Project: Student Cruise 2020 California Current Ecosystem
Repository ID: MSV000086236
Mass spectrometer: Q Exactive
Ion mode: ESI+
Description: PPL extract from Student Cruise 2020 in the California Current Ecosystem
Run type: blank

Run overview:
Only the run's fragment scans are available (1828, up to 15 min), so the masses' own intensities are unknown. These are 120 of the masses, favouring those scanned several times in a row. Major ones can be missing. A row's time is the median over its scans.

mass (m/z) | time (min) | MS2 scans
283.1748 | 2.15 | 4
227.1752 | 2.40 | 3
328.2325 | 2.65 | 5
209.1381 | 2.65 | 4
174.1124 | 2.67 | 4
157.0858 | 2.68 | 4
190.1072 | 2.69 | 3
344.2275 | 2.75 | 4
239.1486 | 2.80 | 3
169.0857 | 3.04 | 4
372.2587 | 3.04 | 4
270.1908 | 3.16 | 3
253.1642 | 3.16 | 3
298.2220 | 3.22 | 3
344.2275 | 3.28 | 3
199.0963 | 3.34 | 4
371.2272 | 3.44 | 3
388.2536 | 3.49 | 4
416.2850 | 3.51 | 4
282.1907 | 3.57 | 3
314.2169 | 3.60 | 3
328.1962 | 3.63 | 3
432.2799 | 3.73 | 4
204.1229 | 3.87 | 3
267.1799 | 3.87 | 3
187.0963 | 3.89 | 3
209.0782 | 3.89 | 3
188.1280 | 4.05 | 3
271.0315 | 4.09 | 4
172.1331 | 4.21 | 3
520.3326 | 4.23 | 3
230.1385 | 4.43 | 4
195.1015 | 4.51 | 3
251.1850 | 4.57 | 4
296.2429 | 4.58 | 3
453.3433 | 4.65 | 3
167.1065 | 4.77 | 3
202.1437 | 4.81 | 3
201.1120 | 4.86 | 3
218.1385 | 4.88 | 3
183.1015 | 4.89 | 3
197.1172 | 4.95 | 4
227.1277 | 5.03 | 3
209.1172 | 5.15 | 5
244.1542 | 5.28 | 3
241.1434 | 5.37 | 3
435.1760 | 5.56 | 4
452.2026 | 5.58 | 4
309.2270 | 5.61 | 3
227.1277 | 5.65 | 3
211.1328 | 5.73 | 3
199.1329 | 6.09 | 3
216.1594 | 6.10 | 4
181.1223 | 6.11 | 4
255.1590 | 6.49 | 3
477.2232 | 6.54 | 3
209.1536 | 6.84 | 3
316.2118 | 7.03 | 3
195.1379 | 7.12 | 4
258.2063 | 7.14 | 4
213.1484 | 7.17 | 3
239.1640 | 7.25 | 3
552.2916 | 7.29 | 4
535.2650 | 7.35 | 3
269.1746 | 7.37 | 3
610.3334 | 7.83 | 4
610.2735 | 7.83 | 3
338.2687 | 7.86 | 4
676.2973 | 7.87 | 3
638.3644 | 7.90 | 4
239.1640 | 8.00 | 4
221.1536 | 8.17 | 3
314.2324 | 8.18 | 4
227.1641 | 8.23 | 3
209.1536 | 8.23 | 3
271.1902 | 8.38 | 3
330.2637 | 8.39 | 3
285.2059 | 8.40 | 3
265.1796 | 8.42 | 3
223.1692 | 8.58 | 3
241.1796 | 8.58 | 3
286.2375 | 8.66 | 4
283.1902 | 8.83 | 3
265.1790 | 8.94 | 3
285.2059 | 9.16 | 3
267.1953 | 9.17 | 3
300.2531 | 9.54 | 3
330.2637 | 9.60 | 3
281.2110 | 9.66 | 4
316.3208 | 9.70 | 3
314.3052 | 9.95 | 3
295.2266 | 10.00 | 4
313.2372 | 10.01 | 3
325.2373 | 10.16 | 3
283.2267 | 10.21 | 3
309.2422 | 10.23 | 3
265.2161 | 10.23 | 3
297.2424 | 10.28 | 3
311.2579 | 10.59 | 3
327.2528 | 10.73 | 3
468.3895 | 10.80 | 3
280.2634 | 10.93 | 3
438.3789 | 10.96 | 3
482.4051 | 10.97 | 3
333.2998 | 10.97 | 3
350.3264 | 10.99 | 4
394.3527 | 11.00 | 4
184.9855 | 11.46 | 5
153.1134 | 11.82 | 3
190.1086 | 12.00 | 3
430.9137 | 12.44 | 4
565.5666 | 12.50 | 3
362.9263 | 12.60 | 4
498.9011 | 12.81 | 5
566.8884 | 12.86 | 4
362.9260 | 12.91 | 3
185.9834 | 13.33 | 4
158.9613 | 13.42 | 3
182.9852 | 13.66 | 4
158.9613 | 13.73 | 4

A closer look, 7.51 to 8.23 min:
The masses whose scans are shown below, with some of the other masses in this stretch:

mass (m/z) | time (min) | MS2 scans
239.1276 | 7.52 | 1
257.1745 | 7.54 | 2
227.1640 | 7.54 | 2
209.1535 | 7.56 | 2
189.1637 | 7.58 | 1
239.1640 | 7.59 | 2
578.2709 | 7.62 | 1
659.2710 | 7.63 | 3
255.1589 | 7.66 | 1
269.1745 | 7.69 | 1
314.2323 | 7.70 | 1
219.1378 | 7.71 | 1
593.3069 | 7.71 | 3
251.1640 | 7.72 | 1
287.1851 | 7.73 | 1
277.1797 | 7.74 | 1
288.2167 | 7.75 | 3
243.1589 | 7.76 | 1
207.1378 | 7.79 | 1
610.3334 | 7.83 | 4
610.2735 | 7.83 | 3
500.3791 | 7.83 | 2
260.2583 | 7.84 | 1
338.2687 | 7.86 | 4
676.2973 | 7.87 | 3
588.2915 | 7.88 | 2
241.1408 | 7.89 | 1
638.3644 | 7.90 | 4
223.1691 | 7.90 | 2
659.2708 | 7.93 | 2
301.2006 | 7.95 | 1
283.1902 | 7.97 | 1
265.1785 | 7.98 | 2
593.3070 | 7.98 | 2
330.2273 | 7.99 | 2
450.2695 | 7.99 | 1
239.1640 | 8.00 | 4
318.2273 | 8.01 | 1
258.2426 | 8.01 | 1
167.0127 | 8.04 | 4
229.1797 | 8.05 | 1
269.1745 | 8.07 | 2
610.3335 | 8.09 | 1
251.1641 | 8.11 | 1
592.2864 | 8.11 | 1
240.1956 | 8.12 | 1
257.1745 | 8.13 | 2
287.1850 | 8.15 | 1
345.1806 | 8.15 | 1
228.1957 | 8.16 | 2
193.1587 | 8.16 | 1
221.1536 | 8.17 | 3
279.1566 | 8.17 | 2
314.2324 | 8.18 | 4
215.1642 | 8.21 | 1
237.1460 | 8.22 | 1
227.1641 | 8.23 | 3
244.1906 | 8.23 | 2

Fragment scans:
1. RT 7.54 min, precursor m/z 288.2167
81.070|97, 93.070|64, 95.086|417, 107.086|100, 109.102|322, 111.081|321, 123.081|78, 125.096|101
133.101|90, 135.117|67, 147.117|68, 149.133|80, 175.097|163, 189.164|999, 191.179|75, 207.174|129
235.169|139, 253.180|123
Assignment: Ion formula C15H30NO4+; adduct and structure open.
Peaks:
253.180 C15H25O3+
235.169 C15H23O2+
207.174 C14H23O+
191.179 C14H23+
189.164 C14H21+
175.097 C8H15O4+
149.133 C11H17+
147.117 C11H15+
135.117 C10H15+
133.101 C10H13+
125.096 C8H13O+
123.081 C8H11O+
111.081 C7H11O+
109.102 C8H13+
107.086 C8H11+
95.086 C7H11+
93.070 C7H9+
81.070 C6H9+

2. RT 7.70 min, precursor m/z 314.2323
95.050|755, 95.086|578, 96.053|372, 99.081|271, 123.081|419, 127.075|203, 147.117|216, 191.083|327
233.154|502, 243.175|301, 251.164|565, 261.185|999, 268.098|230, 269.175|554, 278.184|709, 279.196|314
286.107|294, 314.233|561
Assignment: Ion C17H32NO4+, likely [M+NH4]+ of C17H28O4; structure open.
Peaks:
314.233 C17H32NO4+ (precursor)
279.196 C17H27O3+
269.175 C15H25O4+
261.185 C17H25O2+
251.164 C15H23O3+
243.175 C17H23O+
233.154 C15H21O2+
147.117 C11H15+
127.075 C7H11O2+
123.081 C8H11O+
99.081 C6H11O+
95.086 C7H11+
95.050 C6H7O+

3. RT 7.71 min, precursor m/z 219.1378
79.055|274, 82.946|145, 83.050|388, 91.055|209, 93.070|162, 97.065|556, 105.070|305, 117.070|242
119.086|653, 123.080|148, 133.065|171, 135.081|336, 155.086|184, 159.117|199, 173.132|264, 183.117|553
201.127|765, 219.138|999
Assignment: Ion formula C14H19O2+; adduct and structure open.
Peaks:
219.138 C14H19O2+ (precursor)
201.127 C14H17O+
183.117 C14H15+
173.132 C13H17+
159.117 C12H15+
155.086 C12H11+
135.081 C9H11O+
133.065 C9H9O+
123.080 C8H11O+
119.086 C9H11+
117.070 C9H9+
105.070 C8H9+
97.065 C6H9O+
93.070 C7H9+
91.055 C7H7+
83.050 C5H7O+
79.055 C6H7+

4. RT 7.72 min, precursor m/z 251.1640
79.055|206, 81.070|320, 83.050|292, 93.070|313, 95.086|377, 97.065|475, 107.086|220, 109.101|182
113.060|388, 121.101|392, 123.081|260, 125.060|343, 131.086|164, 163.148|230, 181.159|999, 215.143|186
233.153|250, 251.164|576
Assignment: Ion formula C15H23O3+; adduct and structure open.
Peaks:
251.164 C15H23O3+ (precursor)
233.153 C15H21O2+
215.143 C15H19O+
181.159 C12H21O+
163.148 C12H19+
131.086 C10H11+
125.060 C7H9O2+
123.081 C8H11O+
113.060 C6H9O2+
109.101 C8H13+
107.086 C8H11+
97.065 C6H9O+
95.086 C7H11+
93.070 C7H9+
83.050 C5H7O+
81.070 C6H9+
79.055 C6H7+

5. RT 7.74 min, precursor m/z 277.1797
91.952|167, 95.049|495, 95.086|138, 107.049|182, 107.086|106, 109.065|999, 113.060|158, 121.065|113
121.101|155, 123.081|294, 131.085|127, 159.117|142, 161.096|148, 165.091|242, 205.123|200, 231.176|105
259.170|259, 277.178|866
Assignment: Ion formula C17H25O3+; adduct and structure open.
Peaks:
277.178 C17H25O3+ (precursor)
259.170 C17H23O2+
231.176 C16H23O+
205.123 C13H17O2+
165.091 C10H13O2+
161.096 C11H13O+
159.117 C12H15+
131.085 C10H11+
123.081 C8H11O+
121.065 C8H9O+
113.060 C6H9O2+
109.065 C7H9O+
107.086 C8H11+
107.049 C7H7O+
95.086 C7H11+
95.049 C6H7O+

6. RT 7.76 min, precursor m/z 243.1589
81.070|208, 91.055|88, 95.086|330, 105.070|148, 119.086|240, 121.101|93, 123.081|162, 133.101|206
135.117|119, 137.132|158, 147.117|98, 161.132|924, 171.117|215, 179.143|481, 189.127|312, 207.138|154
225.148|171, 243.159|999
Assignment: Ion C13H23O4+, likely [M+H]+ of C13H22O4; structure open. Likely class: Fatty Acyls.
Peaks:
243.159 C13H23O4+ (precursor)
225.148 C13H21O3+
207.138 C13H19O2+
189.127 C13H17O+
179.143 C12H19O+
171.117 C13H15+
161.132 C12H17+
147.117 C11H15+
137.132 C10H17+
135.117 C10H15+
133.101 C10H13+
123.081 C8H11O+
119.086 C9H11+
105.070 C8H9+
95.086 C7H11+
91.055 C7H7+
81.070 C6H9+

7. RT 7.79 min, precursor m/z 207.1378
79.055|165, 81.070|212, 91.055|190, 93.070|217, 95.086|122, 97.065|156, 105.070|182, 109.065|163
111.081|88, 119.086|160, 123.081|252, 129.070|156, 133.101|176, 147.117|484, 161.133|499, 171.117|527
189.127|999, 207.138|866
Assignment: Appears at about the same time as scan 6, and together they fit one molecule, C13H22O4, as [M+H]+ there and [M+H-2H2O]+ here. The ion is then C13H19O2+.
Peaks:
207.138 C13H19O2+ (precursor)
189.127 C13H17O+
171.117 C13H15+
161.133 C12H17+
147.117 C11H15+
133.101 C10H13+
129.070 C10H9+
123.081 C8H11O+
119.086 C9H11+
111.081 C7H11O+
109.065 C7H9O+
105.070 C8H9+
97.065 C6H9O+
95.086 C7H11+
93.070 C7H9+
91.055 C7H7+
81.070 C6H9+
79.055 C6H7+

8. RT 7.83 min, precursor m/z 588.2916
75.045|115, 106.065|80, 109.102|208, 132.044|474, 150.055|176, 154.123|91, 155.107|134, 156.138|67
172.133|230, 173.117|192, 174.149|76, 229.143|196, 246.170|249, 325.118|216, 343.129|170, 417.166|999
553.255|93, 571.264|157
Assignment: Fragments with one fitting formula: 174.149 C9H20NO2+, 173.117 C9H17O3+, 172.133 C9H18NO2+, 156.138 C9H18NO+, 155.107 C9H15O2+, 154.123 C9H16NO+, 150.055 C8H8NO2+, 132.044 C8H6NO+, 109.102 C8H13+, 106.065 C7H8N+, 75.045 C3H7O2+.

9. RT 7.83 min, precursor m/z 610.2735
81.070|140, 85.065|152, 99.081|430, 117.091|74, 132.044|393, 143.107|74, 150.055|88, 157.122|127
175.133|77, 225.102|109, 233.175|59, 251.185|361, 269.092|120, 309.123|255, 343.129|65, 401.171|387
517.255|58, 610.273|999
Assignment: Fragments with one fitting formula: 157.122 C9H17O2+, 143.107 C8H15O2+, 132.044 C8H6NO+, 117.091 C6H13O2+, 99.081 C6H11O+, 85.065 C5H9O+, 81.070 C6H9+.

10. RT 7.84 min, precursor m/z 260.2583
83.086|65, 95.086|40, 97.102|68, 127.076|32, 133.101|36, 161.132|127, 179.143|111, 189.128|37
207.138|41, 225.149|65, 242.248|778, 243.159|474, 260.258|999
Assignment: Ion formula probably C15H34NO2+.
Peaks:
260.258 C15H34NO2+ (precursor)
242.248 C15H32NO+
97.102 C7H13+
95.086 C7H11+
83.086 C6H11+

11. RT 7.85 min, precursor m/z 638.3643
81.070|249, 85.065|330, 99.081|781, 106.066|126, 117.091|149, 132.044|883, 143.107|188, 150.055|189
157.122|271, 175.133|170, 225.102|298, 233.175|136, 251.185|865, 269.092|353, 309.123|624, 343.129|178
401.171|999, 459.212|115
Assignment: Fragments with one fitting formula: 157.122 C9H17O2+, 150.055 C8H8NO2+, 143.107 C8H15O2+, 132.044 C8H6NO+, 117.091 C6H13O2+, 106.066 C7H8N+, 99.081 C6H11O+, 85.065 C5H9O+, 81.070 C6H9+.

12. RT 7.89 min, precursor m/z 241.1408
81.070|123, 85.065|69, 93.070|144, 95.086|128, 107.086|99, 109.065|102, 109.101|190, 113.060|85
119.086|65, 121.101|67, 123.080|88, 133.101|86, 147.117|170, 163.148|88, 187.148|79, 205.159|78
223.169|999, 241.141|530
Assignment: Fragments with one fitting formula: 85.065 C5H9O+.

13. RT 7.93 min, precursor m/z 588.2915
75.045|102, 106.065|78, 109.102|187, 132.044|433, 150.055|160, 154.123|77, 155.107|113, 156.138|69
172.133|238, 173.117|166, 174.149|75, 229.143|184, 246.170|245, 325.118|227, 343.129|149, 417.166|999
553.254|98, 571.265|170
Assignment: Fragments with one fitting formula: 174.149 C9H20NO2+, 173.117 C9H17O3+, 172.133 C9H18NO2+, 155.107 C9H15O2+, 154.123 C9H16NO+, 150.055 C8H8NO2+, 132.044 C8H6NO+, 109.102 C8H13+, 106.065 C7H8N+, 75.045 C3H7O2+.

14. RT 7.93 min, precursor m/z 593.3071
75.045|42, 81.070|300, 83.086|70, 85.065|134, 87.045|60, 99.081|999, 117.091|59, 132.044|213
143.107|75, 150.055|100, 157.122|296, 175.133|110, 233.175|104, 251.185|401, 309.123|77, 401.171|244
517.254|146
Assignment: Ion C30H45N2O10+, likely [M+H]+ of C30H44N2O10; structure open.
Peaks:
517.254 C27H37N2O8+
401.171 C21H25N2O6+
251.185 C12H27O5+
233.175 C12H25O4+
175.133 C9H19O3+
157.122 C9H17O2+
150.055 C8H8NO2+
143.107 C8H15O2+
132.044 C8H6NO+
117.091 C6H13O2+
99.081 C6H11O+
87.045 C4H7O2+
85.065 C5H9O+
83.086 C6H11+
81.070 C6H9+
75.045 C3H7O2+

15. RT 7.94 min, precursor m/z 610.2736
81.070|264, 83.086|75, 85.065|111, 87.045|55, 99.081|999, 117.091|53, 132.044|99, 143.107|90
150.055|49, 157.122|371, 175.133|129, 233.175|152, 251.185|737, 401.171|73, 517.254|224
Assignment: Fragments with one fitting formula: 157.122 C9H17O2+, 143.107 C8H15O2+, 132.044 C8H6NO+, 117.091 C6H13O2+, 99.081 C6H11O+, 87.045 C4H7O2+, 85.065 C5H9O+, 83.086 C6H11+, 81.070 C6H9+.

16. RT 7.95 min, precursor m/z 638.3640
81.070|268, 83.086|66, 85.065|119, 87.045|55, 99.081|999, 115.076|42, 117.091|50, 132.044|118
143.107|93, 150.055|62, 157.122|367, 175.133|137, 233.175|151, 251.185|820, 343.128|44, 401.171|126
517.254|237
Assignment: Ion formula probably C35H53NNaO8+. Another ion of the same compound would help confirm this.
Peaks:
251.185 C12H27O5+
233.175 C12H25O4+
175.133 C9H19O3+
157.122 C9H17O2+
150.055 C8H8NO2+
143.107 C8H15O2+
132.044 C8H6NO+
117.091 C6H13O2+
115.076 C6H11O2+
99.081 C6H11O+
87.045 C4H7O2+
85.065 C5H9O+
83.086 C6H11+
81.070 C6H9+

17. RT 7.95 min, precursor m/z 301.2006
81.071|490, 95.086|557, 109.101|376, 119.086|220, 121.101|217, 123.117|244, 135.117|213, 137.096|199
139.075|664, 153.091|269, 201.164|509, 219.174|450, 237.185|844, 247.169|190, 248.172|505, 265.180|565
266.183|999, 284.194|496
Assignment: Ion C16H29O5+, likely [M+H]+ of C16H28O5; structure open.
Ranked candidates for C16H28O5 [M+H]+:
O=C(O)CCCCCCCC(=O)CCCCCCC(=O)O (in silico) 0.11
other 0.89
Peaks:
265.180 C16H25O3+
247.169 C16H23O2+
237.185 C15H25O2+
219.174 C15H23O+
201.164 C15H21+
153.091 C9H13O2+
139.075 C8H11O2+
137.096 C9H13O+
135.117 C10H15+
123.117 C9H15+
119.086 C9H11+
109.101 C8H13+
95.086 C7H11+
81.071 C6H9+

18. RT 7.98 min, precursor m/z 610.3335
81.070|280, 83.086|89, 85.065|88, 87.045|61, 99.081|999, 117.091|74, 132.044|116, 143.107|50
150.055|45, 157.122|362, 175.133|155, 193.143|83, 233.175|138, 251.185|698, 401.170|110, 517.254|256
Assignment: Ion C30H48N3O10+, likely [M+NH4]+ of C30H44N2O10; structure open.
Peaks:
251.185 C12H27O5+
233.175 C12H25O4+
193.143 C9H21O4+
175.133 C9H19O3+
157.122 C9H17O2+
150.055 C8H8NO2+
143.107 C8H15O2+
132.044 C8H6NO+
117.091 C6H13O2+
99.081 C6H11O+
87.045 C4H7O2+
85.065 C5H9O+
83.086 C6H11+
81.070 C6H9+

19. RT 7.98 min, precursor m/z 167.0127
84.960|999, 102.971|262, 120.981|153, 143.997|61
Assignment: Reads as inorganic or metal-containing ion.

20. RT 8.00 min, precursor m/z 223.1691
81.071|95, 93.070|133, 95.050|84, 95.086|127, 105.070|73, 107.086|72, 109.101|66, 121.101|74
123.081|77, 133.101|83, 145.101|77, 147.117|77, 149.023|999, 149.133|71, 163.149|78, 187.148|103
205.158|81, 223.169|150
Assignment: Ion formula C14H23O2+; adduct and structure open. Much of the strong signal is not assigned to this ion.

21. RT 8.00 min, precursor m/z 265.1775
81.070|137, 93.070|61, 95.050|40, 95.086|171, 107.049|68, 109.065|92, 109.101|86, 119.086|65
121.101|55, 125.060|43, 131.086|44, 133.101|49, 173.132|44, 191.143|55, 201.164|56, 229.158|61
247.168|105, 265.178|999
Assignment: Comes out with scan 17, and the two masses fit one molecule, C16H28O5, as [M+H]+ there and [M+H-2H2O]+ here. From this scan alone: Precursor loses H2O to 247.168. Fragments with one fitting formula: 109.101 C8H13+, 95.086 C7H11+, 81.070 C6H9+. Candidate ion formulas, none certain: C14H26NaO3+ 0.26.

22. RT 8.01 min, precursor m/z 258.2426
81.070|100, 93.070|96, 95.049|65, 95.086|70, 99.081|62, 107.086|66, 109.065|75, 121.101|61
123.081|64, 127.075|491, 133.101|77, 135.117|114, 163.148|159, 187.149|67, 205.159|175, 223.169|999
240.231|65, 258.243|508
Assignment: Ion formula C15H32NO2+; adduct and structure open.

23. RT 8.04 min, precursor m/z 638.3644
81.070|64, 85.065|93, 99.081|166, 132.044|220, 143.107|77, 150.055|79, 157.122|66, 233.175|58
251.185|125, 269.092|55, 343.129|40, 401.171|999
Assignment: Fragments with one fitting formula: 157.122 C9H17O2+, 150.055 C8H8NO2+, 143.107 C8H15O2+, 132.044 C8H6NO+, 99.081 C6H11O+, 85.065 C5H9O+, 81.070 C6H9+.

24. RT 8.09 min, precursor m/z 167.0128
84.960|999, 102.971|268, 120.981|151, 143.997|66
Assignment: Reads as inorganic or metal-containing ion.

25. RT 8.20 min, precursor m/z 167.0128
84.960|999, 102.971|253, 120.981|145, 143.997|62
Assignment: Reads as inorganic or metal-containing ion.

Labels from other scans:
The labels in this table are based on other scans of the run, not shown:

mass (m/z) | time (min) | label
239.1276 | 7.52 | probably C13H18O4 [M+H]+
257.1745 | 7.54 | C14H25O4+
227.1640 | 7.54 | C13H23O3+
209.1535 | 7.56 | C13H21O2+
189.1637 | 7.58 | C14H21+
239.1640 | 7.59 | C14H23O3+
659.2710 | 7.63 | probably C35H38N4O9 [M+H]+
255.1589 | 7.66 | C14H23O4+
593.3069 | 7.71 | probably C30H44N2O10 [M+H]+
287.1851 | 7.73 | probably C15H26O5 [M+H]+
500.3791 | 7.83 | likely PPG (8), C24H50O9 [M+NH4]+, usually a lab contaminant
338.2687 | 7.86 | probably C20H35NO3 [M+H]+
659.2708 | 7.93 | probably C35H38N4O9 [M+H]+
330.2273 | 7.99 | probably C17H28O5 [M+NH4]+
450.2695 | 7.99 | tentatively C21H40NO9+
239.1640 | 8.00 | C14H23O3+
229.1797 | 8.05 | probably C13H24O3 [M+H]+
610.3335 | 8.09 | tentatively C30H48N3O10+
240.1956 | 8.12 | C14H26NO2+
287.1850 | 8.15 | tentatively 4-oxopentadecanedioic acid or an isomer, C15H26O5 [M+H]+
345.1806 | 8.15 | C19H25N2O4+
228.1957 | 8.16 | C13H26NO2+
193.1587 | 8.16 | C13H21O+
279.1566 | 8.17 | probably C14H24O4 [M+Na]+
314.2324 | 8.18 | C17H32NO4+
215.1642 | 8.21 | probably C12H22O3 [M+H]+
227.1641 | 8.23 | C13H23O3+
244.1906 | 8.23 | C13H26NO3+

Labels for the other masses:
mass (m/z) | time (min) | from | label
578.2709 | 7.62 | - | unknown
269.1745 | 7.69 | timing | probably [M+H-H2O]+ of the molecule that gives 287.1851 (C15H26O5)
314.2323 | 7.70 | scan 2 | probably C17H28O4 [M+NH4]+
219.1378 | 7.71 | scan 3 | C14H19O2+
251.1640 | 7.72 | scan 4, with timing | probably [M+H-2H2O]+ of the molecule that gives 287.1851 (C15H26O5)
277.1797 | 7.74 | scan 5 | C17H25O3+
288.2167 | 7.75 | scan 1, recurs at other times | C15H30NO4+ (perhaps background, or a peak's tail)
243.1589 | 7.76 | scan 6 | probably C13H22O4 [M+H]+
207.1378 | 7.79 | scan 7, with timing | probably [M+H-2H2O]+ of the molecule that gives 243.1589 (C13H22O4)
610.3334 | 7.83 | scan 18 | probably C30H44N2O10 [M+NH4]+
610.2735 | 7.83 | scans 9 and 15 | unknown
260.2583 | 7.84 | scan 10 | tentatively C15H34NO2+
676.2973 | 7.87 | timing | probably [M+NH4]+ of the molecule that gives 659.2708 (C35H38N4O9)
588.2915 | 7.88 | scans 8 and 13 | unknown
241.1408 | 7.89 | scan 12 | unknown
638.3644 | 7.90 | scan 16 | tentatively C35H53NNaO8+
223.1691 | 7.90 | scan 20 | probably C14H23O2+ (the spectrum may be mixed)
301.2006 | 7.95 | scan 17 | probably C16H28O5 [M+H]+
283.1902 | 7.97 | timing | probably [M+H-H2O]+ of the molecule that gives 301.2006 (C16H28O5)
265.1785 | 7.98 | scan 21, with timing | probably [M+H-2H2O]+ of the molecule that gives 301.2006 (C16H28O5)
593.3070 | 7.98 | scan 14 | probably C30H44N2O10 [M+H]+
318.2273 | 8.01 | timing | probably [M+NH4]+ of the molecule that gives 301.2006 (C16H28O5)
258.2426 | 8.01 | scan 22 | probably C15H32NO2+
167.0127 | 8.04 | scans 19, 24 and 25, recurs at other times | probably an inorganic or metal-containing ion (perhaps background, or a peak's tail)
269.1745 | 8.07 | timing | probably [M+H-H2O]+ of the molecule that gives 287.1850 (tentatively 4-oxopentadecanedioic acid or an isomer)
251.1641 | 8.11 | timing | probably [M+H-2H2O]+ of the molecule that gives 287.1850 (tentatively 4-oxopentadecanedioic acid or an isomer)
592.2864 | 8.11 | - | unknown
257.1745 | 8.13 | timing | probably [M+H]+ of the molecule that gives 279.1566 (C14H24O4)
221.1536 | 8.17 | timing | probably [M+H-2H2O]+ of the molecule that gives 279.1566 (C14H24O4)
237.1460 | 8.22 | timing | probably [M+Na]+ of the molecule that gives 215.1642 (C12H22O3)

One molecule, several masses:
- At 7.73 min, 3 masses probably come from one molecule, C15H26O5: 287.1851 [M+H]+, 269.1745 [M+H-H2O]+ and 251.1640 [M+H-2H2O]+.
- At 7.76 min, 2 masses probably come from one molecule, C13H22O4: 243.1589 [M+H]+ and 207.1378 [M+H-2H2O]+.
- At 7.93 min, 2 masses probably come from one molecule, C35H38N4O9: 659.2708 [M+H]+ and 676.2973 [M+NH4]+.
- At 7.95 min, 4 masses probably come from one molecule, C16H28O5: 301.2006 [M+H]+, 318.2273 [M+NH4]+, 283.1902 [M+H-H2O]+ and 265.1785 [M+H-2H2O]+.
- At 8.15 min, 3 masses probably come from one molecule, tentatively 4-oxopentadecanedioic acid or an isomer (C15H26O5): 287.1850 [M+H]+, 269.1745 [M+H-H2O]+ and 251.1641 [M+H-2H2O]+.
- At 8.17 min, 3 masses probably come from one molecule, C14H24O4: 279.1566 [M+Na]+, 257.1745 [M+H]+ and 221.1536 [M+H-2H2O]+.
- At 8.21 min, 2 masses probably come from one molecule, C12H22O3: 215.1642 [M+H]+ and 237.1460 [M+Na]+.